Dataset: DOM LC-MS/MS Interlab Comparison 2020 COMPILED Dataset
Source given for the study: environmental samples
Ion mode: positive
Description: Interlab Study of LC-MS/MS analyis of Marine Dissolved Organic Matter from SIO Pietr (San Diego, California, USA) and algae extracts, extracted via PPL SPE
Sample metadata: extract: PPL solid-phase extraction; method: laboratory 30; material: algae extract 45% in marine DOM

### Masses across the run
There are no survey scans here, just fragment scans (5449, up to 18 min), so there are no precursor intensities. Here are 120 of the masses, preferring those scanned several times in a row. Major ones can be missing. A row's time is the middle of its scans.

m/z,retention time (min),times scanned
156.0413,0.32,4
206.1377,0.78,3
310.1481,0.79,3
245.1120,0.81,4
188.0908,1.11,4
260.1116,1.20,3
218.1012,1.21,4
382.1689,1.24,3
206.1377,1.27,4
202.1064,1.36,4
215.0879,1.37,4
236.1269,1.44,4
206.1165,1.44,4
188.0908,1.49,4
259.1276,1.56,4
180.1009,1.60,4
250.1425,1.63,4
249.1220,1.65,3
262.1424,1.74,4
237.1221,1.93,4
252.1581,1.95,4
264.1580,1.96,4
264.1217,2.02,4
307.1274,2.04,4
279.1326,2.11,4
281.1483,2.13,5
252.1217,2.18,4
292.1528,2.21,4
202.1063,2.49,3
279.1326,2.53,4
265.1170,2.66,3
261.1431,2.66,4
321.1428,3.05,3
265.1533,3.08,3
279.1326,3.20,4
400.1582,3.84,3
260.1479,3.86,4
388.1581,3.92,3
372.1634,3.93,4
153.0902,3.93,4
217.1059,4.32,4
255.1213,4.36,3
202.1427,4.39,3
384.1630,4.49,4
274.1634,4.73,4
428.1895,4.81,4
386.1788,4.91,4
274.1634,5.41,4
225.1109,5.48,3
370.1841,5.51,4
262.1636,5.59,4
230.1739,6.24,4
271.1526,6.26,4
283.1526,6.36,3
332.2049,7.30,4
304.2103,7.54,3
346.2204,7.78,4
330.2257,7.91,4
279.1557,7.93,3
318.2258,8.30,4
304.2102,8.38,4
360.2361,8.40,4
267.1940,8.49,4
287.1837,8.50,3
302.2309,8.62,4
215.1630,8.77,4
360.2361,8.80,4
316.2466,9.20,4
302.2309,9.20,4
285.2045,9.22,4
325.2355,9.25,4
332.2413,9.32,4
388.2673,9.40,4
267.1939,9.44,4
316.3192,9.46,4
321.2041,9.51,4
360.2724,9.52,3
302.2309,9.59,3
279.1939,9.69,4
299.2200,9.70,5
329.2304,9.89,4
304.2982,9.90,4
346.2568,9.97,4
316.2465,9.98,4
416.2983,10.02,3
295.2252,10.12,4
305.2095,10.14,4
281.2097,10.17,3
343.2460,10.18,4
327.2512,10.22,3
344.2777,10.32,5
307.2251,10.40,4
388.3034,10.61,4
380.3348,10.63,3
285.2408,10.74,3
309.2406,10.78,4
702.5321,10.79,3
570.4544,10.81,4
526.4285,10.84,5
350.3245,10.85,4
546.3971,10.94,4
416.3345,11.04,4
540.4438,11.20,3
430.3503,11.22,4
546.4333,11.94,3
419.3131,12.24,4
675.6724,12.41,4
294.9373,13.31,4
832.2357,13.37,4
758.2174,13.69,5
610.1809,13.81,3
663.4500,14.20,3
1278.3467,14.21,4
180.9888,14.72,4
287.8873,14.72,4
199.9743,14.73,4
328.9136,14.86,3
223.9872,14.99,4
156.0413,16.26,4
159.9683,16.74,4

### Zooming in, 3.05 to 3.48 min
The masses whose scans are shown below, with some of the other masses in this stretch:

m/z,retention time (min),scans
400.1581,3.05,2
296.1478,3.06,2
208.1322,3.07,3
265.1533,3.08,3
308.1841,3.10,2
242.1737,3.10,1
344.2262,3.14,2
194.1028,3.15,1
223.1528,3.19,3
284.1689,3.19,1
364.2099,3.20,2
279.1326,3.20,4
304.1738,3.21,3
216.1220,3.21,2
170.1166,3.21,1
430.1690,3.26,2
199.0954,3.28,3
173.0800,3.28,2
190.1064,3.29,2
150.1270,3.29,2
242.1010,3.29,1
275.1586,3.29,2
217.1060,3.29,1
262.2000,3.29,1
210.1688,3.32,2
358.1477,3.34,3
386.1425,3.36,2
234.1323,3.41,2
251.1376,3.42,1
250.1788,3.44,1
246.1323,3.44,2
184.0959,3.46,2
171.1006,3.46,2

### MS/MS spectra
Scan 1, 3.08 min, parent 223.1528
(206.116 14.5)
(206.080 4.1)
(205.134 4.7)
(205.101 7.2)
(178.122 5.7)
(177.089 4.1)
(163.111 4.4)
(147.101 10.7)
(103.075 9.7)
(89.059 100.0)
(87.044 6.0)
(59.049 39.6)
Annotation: Likely formula C10H22O5 ([M+H]+, ion C10H23O5+). Confidence 1.00.
Peaks:
- 59.049: C3H7O+
- 87.044: C4H7O2+
- 89.059: C4H9O2+
- 103.075: C5H11O2+
- 147.101: C7H15O3+ (C3H8O2 lost)

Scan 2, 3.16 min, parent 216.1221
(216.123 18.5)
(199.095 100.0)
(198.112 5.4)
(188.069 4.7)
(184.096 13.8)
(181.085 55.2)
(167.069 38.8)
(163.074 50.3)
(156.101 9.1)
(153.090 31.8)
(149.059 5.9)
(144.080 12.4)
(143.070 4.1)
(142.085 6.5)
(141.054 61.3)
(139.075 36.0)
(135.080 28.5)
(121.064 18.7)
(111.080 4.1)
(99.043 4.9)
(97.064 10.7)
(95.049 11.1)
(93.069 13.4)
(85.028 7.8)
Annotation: Composition C10H18NO4+; not identified further. Confidence 1.00.
Peaks:
- 85.028: C4H5O2+
- 93.069: C7H9+
- 95.049: C6H7O+
- 97.064: C6H9O+
- 99.043: C5H7O2+
- 111.080: C7H11O+
- 121.064: C8H9O+
- 135.080: C9H11O+
- 139.075: C8H11O2+ (C2H7NO2 lost)
- 141.054: C7H9O3+ (C3H9NO lost)
- 143.070: C7H11O3+ (C3H7NO lost)
- 149.059: C9H9O2+
- 153.090: C9H13O2+ (CH5NO2 lost)
- 156.101: C8H14NO2+ (C2H4O2 lost)
- 163.074: C10H11O2+ (2 H2O + NH3 lost)
- 167.069: C9H11O3+
- 181.085: C10H13O3+ (H2O + NH3 lost)
- 184.096: C9H14NO3+ (CH4O lost)
- 198.112: C10H16NO3+ (H2O lost)
- 199.095: C10H15O4+ (NH3 lost)
- 216.123: C10H18NO4+ (precursor)

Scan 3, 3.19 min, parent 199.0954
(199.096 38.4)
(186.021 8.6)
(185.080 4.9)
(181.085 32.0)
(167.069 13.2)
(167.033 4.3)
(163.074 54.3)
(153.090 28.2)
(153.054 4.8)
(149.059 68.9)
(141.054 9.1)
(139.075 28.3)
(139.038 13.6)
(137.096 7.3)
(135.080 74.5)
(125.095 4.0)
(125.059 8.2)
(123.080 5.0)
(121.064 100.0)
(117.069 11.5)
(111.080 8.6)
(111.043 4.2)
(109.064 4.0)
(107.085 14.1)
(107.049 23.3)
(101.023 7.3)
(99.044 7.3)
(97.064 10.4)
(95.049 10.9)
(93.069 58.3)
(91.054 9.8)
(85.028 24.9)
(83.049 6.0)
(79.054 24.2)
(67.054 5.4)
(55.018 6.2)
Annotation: Composition C10H15O4+; not identified further. Confidence 1.00.
Peaks:
- 55.018: C3H3O+
- 67.054: C5H7+
- 79.054: C6H7+
- 83.049: C5H7O+
- 85.028: C4H5O2+
- 91.054: C7H7+
- 93.069: C7H9+
- 95.049: C6H7O+
- 97.064: C6H9O+
- 99.044: C5H7O2+
- 101.023: C4H5O3+ (C6H10O lost)
- 107.049: C7H7O+ (C3H8O3 lost)
- 107.085: C8H11+ (C2H4O4 lost)
- 109.064: C7H9O+ (C3H6O3 lost)
- 111.043: C6H7O2+ (C4H8O2 lost)
- 111.080: C7H11O+ (C3H4O3 lost)
- 117.069: C9H9+
- 121.064: C8H9O+ (C2H6O3 lost)
- 123.080: C8H11O+ (C2H4O3 lost)
- 125.059: C7H9O2+ (C3H6O2 lost)
- 125.095: C8H13O+ (C2H2O3 lost)
- 135.080: C9H11O+ (CH2O2 + H2O lost)
- 137.096: C9H13O+ (CH2O3 lost)
- 139.038: C7H7O3+ (C3H8O lost)
- 139.075: C8H11O2+ (C2H4O2 lost)
- 141.054: C7H9O3+ (C3H6O lost)
- 149.059: C9H9O2+
- 153.054: C8H9O3+ (C2H6O lost)
- 153.090: C9H13O2+ (CH2O2 lost)
- 163.074: C10H11O2+ (2 H2O lost)
- 167.069: C9H11O3+ (CH4O lost)
- 181.085: C10H13O3+ (H2O lost)
- 185.080: C9H13O4+ (CH2 lost)
- 199.096: C10H15O4+ (precursor)

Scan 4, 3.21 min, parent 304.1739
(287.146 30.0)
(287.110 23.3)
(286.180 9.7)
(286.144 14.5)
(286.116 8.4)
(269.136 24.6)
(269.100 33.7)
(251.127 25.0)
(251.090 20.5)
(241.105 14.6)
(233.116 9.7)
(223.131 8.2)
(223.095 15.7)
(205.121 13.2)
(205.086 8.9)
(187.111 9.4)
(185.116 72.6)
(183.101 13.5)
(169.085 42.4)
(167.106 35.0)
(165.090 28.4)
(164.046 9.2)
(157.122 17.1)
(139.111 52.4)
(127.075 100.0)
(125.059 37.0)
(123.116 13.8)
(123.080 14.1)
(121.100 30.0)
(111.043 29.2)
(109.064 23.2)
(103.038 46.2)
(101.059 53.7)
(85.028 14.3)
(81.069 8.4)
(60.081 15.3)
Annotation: Composition C14H26NO6+; not identified further. Confidence 1.00.
Peaks:
- 81.069: C6H9+
- 85.028: C4H5O2+
- 101.059: C5H9O2+
- 103.038: C4H7O3+
- 109.064: C7H9O+
- 111.043: C6H7O2+
- 123.080: C8H11O+
- 123.116: C9H15+
- 125.059: C7H9O2+
- 127.075: C7H11O2+
- 139.111: C9H15O+
- 157.122: C9H17O2+
- 165.090: C10H13O2+
- 167.106: C10H15O2+
- 169.085: C9H13O3+
- 183.101: C10H15O3+
- 185.116: C10H17O3+
- 187.111: C13H15O+
- 205.086: C12H13O3+
- 205.121: C13H17O2+
- 223.095: C12H15O4+
- 223.131: C13H19O3+
- 233.116: C14H17O3+
- 241.105: C12H17O5+
- 251.127: C14H19O4+ (2 H2O + NH3 lost)
- 269.136: C14H21O5+ (H2O + NH3 lost)

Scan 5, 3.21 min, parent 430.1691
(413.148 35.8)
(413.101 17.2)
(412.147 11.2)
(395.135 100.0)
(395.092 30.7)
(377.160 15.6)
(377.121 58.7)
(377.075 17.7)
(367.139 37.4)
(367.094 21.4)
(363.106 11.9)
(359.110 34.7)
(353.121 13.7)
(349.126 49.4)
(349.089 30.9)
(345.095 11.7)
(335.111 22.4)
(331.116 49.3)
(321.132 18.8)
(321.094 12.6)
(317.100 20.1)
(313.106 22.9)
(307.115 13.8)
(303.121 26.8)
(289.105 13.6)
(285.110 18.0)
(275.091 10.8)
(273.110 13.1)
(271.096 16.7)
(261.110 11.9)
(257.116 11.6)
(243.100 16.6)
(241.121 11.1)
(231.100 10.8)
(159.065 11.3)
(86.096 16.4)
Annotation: Likely formula C19H24O10 ([M+NH4]+, ion C19H28NO10+). Confidence 0.96.
Peaks:
- 159.065: C7H11O4+
- 231.100: C14H15O3+
- 241.121: C16H17O2+
- 257.116: C16H17O3+
- 261.110: C15H17O4+
- 271.096: C16H15O4+
- 273.110: C16H17O4+
- 285.110: C17H17O4+
- 289.105: C16H17O5+
- 303.121: C17H19O5+
- 307.115: C16H19O6+
- 317.100: C17H17O6+
- 321.094: C16H17O7+
- 321.132: C17H21O6+
- 331.116: C18H19O6+
- 335.111: C17H19O7+
- 345.095: C18H17O7+
- 349.089: C17H17O8+
- 349.126: C18H21O7+
- 353.121: C17H21O8+ (C2H7NO2 lost)
- 359.110: C19H19O7+
- 363.106: C18H19O8+
- 377.121: C19H21O8+ (2 H2O + NH3 lost)

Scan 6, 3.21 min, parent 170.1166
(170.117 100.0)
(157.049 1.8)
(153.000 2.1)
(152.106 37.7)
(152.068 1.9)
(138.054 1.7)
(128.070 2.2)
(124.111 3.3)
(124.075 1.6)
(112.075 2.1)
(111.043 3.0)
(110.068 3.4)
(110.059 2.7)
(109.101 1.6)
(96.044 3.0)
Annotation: Likely formula C9H15NO2 ([M+H]+, ion C9H16NO2+). Confidence 0.87.
Peaks:
- 96.044: C5H6NO+ (C4H10O lost)
- 109.101: C8H13+ (CH3NO2 lost)
- 110.059: C6H8NO+ (C3H8O lost)
- 111.043: C6H7O2+ (C3H9N lost)
- 112.075: C6H10NO+ (C3H6O lost)
- 124.075: C7H10NO+ (C2H6O lost)
- 124.111: C8H14N+ (CH2O2 lost)
- 128.070: C6H10NO2+ (C3H6 lost)
- 152.106: C9H14NO+ (H2O lost)
- 170.117: C9H16NO2+ (precursor)

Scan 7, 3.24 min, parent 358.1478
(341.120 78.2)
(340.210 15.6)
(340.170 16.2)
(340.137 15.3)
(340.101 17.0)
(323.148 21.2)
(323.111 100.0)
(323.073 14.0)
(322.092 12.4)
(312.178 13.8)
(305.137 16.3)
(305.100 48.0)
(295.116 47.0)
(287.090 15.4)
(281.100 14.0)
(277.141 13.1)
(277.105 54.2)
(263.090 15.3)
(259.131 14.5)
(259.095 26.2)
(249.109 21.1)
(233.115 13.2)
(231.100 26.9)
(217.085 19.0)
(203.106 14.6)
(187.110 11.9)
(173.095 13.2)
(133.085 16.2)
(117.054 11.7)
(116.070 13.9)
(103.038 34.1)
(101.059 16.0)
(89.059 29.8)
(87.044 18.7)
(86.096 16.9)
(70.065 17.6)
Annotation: Likely formula C16H20O8 ([M+NH4]+, ion C16H24NO8+). Confidence 0.97.
Peaks:
- 87.044: C4H7O2+
- 89.059: C4H9O2+
- 101.059: C5H9O2+
- 103.038: C4H7O3+
- 117.054: C5H9O3+
- 133.085: C6H13O3+
- 173.095: C12H13O+
- 187.110: C13H15O+
- 203.106: C13H15O2+
- 217.085: C13H13O3+
- 231.100: C14H15O3+
- 233.115: C14H17O3+
- 259.095: C15H15O4+
- 263.090: C14H15O5+
- 277.105: C15H17O5+
- 281.100: C14H17O6+ (C2H7NO2 lost)
- 287.090: C16H15O5+
- 295.116: C15H19O6+ (CH5NO2 lost)
- 305.100: C16H17O6+ (2 H2O + NH3 lost)
- 323.111: C16H19O7+ (H2O + NH3 lost)
- 340.137: C16H22NO7+ (H2O lost)

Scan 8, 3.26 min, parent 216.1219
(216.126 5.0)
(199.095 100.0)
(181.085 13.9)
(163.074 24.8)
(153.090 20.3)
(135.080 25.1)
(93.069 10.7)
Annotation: Level 3: related to the [M+NH4]+ ion of Teucrin A, CC1C(O)C2OC(=O)C3=C2C(CCC3)C12CC(c1ccoc1)OC2=O, with -C9H6O2 (-146.0368 Da). Likely C10H14O4, observed as [M+NH4]+. The formula is firmer than the structure.
Peaks:
- 93.069: C7H9+
- 135.080: C9H11O+
- 153.090: C9H13O2+ (CH5NO2 lost)
- 163.074: C10H11O2+ (2 H2O + NH3 lost)
- 181.085: C10H13O3+ (H2O + NH3 lost)
- 199.095: C10H15O4+ (NH3 lost)

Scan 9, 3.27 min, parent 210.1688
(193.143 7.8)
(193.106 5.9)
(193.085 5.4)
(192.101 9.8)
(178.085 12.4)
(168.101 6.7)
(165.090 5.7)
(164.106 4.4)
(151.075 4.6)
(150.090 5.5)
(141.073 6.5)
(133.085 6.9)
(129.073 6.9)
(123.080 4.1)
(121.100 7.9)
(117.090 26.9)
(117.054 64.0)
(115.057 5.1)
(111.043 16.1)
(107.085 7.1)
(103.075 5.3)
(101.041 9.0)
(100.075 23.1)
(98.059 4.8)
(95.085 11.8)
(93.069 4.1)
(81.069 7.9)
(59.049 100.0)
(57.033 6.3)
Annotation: Composition C9H24NO4+; not identified further. Confidence 0.97.
Peaks:
- 57.033: C3H5O+
- 59.049: C3H7O+
- 81.069: C6H9+
- 93.069: C7H9+
- 95.085: C7H11+
- 103.075: C5H11O2+
- 107.085: C8H11+
- 117.090: C6H13O2+
- 133.085: C6H13O3+
- 193.143: C9H21O4+ (NH3 lost)

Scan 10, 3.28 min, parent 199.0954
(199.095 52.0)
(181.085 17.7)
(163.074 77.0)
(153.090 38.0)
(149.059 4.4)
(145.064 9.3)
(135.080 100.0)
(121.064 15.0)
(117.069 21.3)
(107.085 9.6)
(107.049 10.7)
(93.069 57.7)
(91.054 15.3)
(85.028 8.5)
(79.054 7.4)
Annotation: Appears at about the same time as scan 8, and together they fit one molecule, C10H14O4, as [M+NH4]+ there and [M+H]+ here. That would make the ion C10H15O4+.
Peaks:
- 79.054: C6H7+
- 85.028: C4H5O2+
- 91.054: C7H7+
- 93.069: C7H9+
- 107.049: C7H7O+ (C3H8O3 lost)
- 107.085: C8H11+ (C2H4O4 lost)
- 117.069: C9H9+
- 121.064: C8H9O+ (C2H6O3 lost)
- 135.080: C9H11O+ (CH2O2 + H2O lost)
- 145.064: C10H9O+ (3 H2O lost)
- 149.059: C9H9O2+
- 153.090: C9H13O2+ (CH2O2 lost)
- 163.074: C10H11O2+ (2 H2O lost)
- 181.085: C10H13O3+ (H2O lost)
- 199.095: C10H15O4+ (precursor)

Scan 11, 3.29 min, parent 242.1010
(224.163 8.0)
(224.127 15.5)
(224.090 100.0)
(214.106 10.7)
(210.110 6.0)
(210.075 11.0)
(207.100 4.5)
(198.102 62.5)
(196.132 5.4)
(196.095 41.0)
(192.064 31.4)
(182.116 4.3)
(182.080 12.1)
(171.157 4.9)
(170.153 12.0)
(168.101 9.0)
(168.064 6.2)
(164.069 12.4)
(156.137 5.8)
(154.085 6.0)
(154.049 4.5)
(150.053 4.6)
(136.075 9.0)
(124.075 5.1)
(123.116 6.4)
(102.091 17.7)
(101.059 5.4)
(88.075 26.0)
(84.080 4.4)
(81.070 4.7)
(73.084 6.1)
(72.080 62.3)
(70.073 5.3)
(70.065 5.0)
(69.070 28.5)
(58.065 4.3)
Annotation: Likely formula C11H15NO5 ([M+H]+, ion C11H16NO5+). Confidence 0.92.
Peaks:
- 58.065: C3H8N+
- 69.070: C5H9+
- 70.065: C4H8N+
- 72.080: C4H10N+
- 81.070: C6H9+
- 84.080: C5H10N+
- 88.075: C4H10NO+
- 101.059: C5H9O2+
- 102.091: C5H12NO+
- 123.116: C9H15+
- 124.075: C7H10NO+
- 136.075: C8H10NO+
- 150.053: C8H8NO2+ (C3H8O3 lost)
- 154.049: C7H8NO3+ (C4H8O2 lost)
- 154.085: C8H12NO2+ (C3H4O3 lost)
- 164.069: C9H10NO2+ (C2H6O3 lost)
- 168.064: C8H10NO3+ (C3H6O2 lost)
- 168.101: C9H14NO2+ (C2H2O3 lost)
- 182.080: C9H12NO3+ (C2H4O2 lost)
- 192.064: C10H10NO3+
- 196.095: C10H14NO3+ (CH2O2 lost)
- 210.075: C10H12NO4+ (CH4O lost)
- 214.106: C10H16NO4+ (CO lost)
- 224.090: C11H14NO4+ (H2O lost)

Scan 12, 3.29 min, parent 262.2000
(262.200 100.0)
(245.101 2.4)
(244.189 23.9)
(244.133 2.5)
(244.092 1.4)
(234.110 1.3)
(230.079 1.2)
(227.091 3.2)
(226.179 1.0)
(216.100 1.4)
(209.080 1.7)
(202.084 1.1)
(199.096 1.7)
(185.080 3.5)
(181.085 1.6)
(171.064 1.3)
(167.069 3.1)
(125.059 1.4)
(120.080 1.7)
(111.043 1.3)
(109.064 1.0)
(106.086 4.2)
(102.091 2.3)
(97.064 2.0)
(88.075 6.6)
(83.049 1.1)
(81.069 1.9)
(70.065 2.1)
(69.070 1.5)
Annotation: Ion formula probably C13H28NO4+. Confidence 0.82.
Peaks:
- 69.070: C5H9+
- 70.065: C4H8N+
- 81.069: C6H9+
- 83.049: C5H7O+
- 88.075: C4H10NO+
- 97.064: C6H9O+
- 102.091: C5H12NO+
- 106.086: C4H12NO2+
- 109.064: C7H9O+
- 111.043: C6H7O2+
- 120.080: C8H10N+
- 125.059: C7H9O2+
- 226.179: C13H24NO2+ (2 H2O lost)
- 244.189: C13H26NO3+ (H2O lost)
- 262.200: C13H28NO4+ (precursor)

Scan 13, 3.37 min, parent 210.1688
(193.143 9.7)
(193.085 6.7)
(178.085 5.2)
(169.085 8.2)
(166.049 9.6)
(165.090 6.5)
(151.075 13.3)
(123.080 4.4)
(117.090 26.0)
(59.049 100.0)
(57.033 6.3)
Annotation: Likely formula C9H20O4 ([M+NH4]+, ion C9H24NO4+). Confidence 0.99.
Peaks:
- 57.033: C3H5O+
- 59.049: C3H7O+
- 117.090: C6H13O2+
- 193.143: C9H21O4+ (NH3 lost)

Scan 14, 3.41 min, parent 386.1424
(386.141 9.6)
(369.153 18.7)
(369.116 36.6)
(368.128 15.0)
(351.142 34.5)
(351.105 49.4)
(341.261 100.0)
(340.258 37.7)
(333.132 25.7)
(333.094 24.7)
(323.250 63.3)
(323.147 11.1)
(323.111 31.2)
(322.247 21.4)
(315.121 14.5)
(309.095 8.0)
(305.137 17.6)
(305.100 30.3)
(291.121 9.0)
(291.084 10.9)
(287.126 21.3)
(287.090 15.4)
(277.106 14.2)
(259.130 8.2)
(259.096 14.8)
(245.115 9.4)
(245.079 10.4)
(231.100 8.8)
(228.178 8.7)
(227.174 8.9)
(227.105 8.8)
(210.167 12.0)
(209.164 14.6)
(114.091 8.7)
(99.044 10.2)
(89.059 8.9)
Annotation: Likely formula C17H20O9 ([M+NH4]+, ion C17H24NO9+). Some main peaks are unassigned, so the spectrum may be mixed.

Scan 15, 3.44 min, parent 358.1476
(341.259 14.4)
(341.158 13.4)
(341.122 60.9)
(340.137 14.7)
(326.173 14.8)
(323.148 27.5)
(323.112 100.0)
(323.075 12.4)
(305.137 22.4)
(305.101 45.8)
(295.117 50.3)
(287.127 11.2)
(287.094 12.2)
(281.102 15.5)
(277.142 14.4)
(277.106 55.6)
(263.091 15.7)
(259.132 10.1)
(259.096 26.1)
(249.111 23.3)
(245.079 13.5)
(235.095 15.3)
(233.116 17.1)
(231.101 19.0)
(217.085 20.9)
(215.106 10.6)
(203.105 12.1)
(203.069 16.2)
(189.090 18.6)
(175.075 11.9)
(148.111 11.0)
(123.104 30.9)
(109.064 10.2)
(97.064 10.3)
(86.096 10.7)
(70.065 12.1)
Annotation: Composition C16H24NO8+; not identified further.

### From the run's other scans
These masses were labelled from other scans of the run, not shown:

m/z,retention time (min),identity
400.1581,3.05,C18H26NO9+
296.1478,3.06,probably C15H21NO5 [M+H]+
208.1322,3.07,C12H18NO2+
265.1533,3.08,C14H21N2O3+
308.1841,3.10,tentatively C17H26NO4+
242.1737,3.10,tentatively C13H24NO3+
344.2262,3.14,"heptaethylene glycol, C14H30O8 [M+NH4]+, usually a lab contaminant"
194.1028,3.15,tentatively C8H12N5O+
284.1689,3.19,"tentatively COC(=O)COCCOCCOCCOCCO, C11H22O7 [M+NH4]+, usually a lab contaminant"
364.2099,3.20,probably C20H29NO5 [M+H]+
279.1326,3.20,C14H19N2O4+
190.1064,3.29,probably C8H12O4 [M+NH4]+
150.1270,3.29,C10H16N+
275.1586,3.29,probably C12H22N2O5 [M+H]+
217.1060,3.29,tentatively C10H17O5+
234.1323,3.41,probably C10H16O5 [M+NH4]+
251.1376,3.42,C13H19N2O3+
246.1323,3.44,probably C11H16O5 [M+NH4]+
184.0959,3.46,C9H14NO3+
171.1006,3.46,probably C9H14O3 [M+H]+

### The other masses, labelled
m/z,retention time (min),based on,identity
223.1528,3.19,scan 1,probably C10H22O5 [M+H]+
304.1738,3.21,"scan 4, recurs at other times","C14H26NO6+ (perhaps background, or a peak's tail)"
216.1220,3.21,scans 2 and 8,probably C10H14O4 [M+NH4]+
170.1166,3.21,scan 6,probably C9H15NO2 [M+H]+
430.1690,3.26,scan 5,probably C19H24O10 [M+NH4]+
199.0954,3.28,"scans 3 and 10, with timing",probably [M+H]+ of the molecule that gives 216.1220 (C10H14O4)
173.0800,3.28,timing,probably [M+H]+ of the molecule that gives 190.1064 (C8H12O4)
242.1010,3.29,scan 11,probably C11H15NO5 [M+H]+
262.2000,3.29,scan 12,tentatively C13H28NO4+
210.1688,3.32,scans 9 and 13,probably C9H20O4 [M+NH4]+
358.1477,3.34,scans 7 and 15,probably C16H20O8 [M+NH4]+
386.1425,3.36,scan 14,probably C17H20O9 [M+NH4]+ (the spectrum may be mixed)
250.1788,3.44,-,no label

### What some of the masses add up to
- At 3.21 min, 2 masses probably come from one molecule, C10H14O4: 216.1220 [M+NH4]+ and 199.0954 [M+H]+.
- At 3.29 min, 2 masses probably come from one molecule, C8H12O4: 190.1064 [M+NH4]+ and 173.0800 [M+H]+.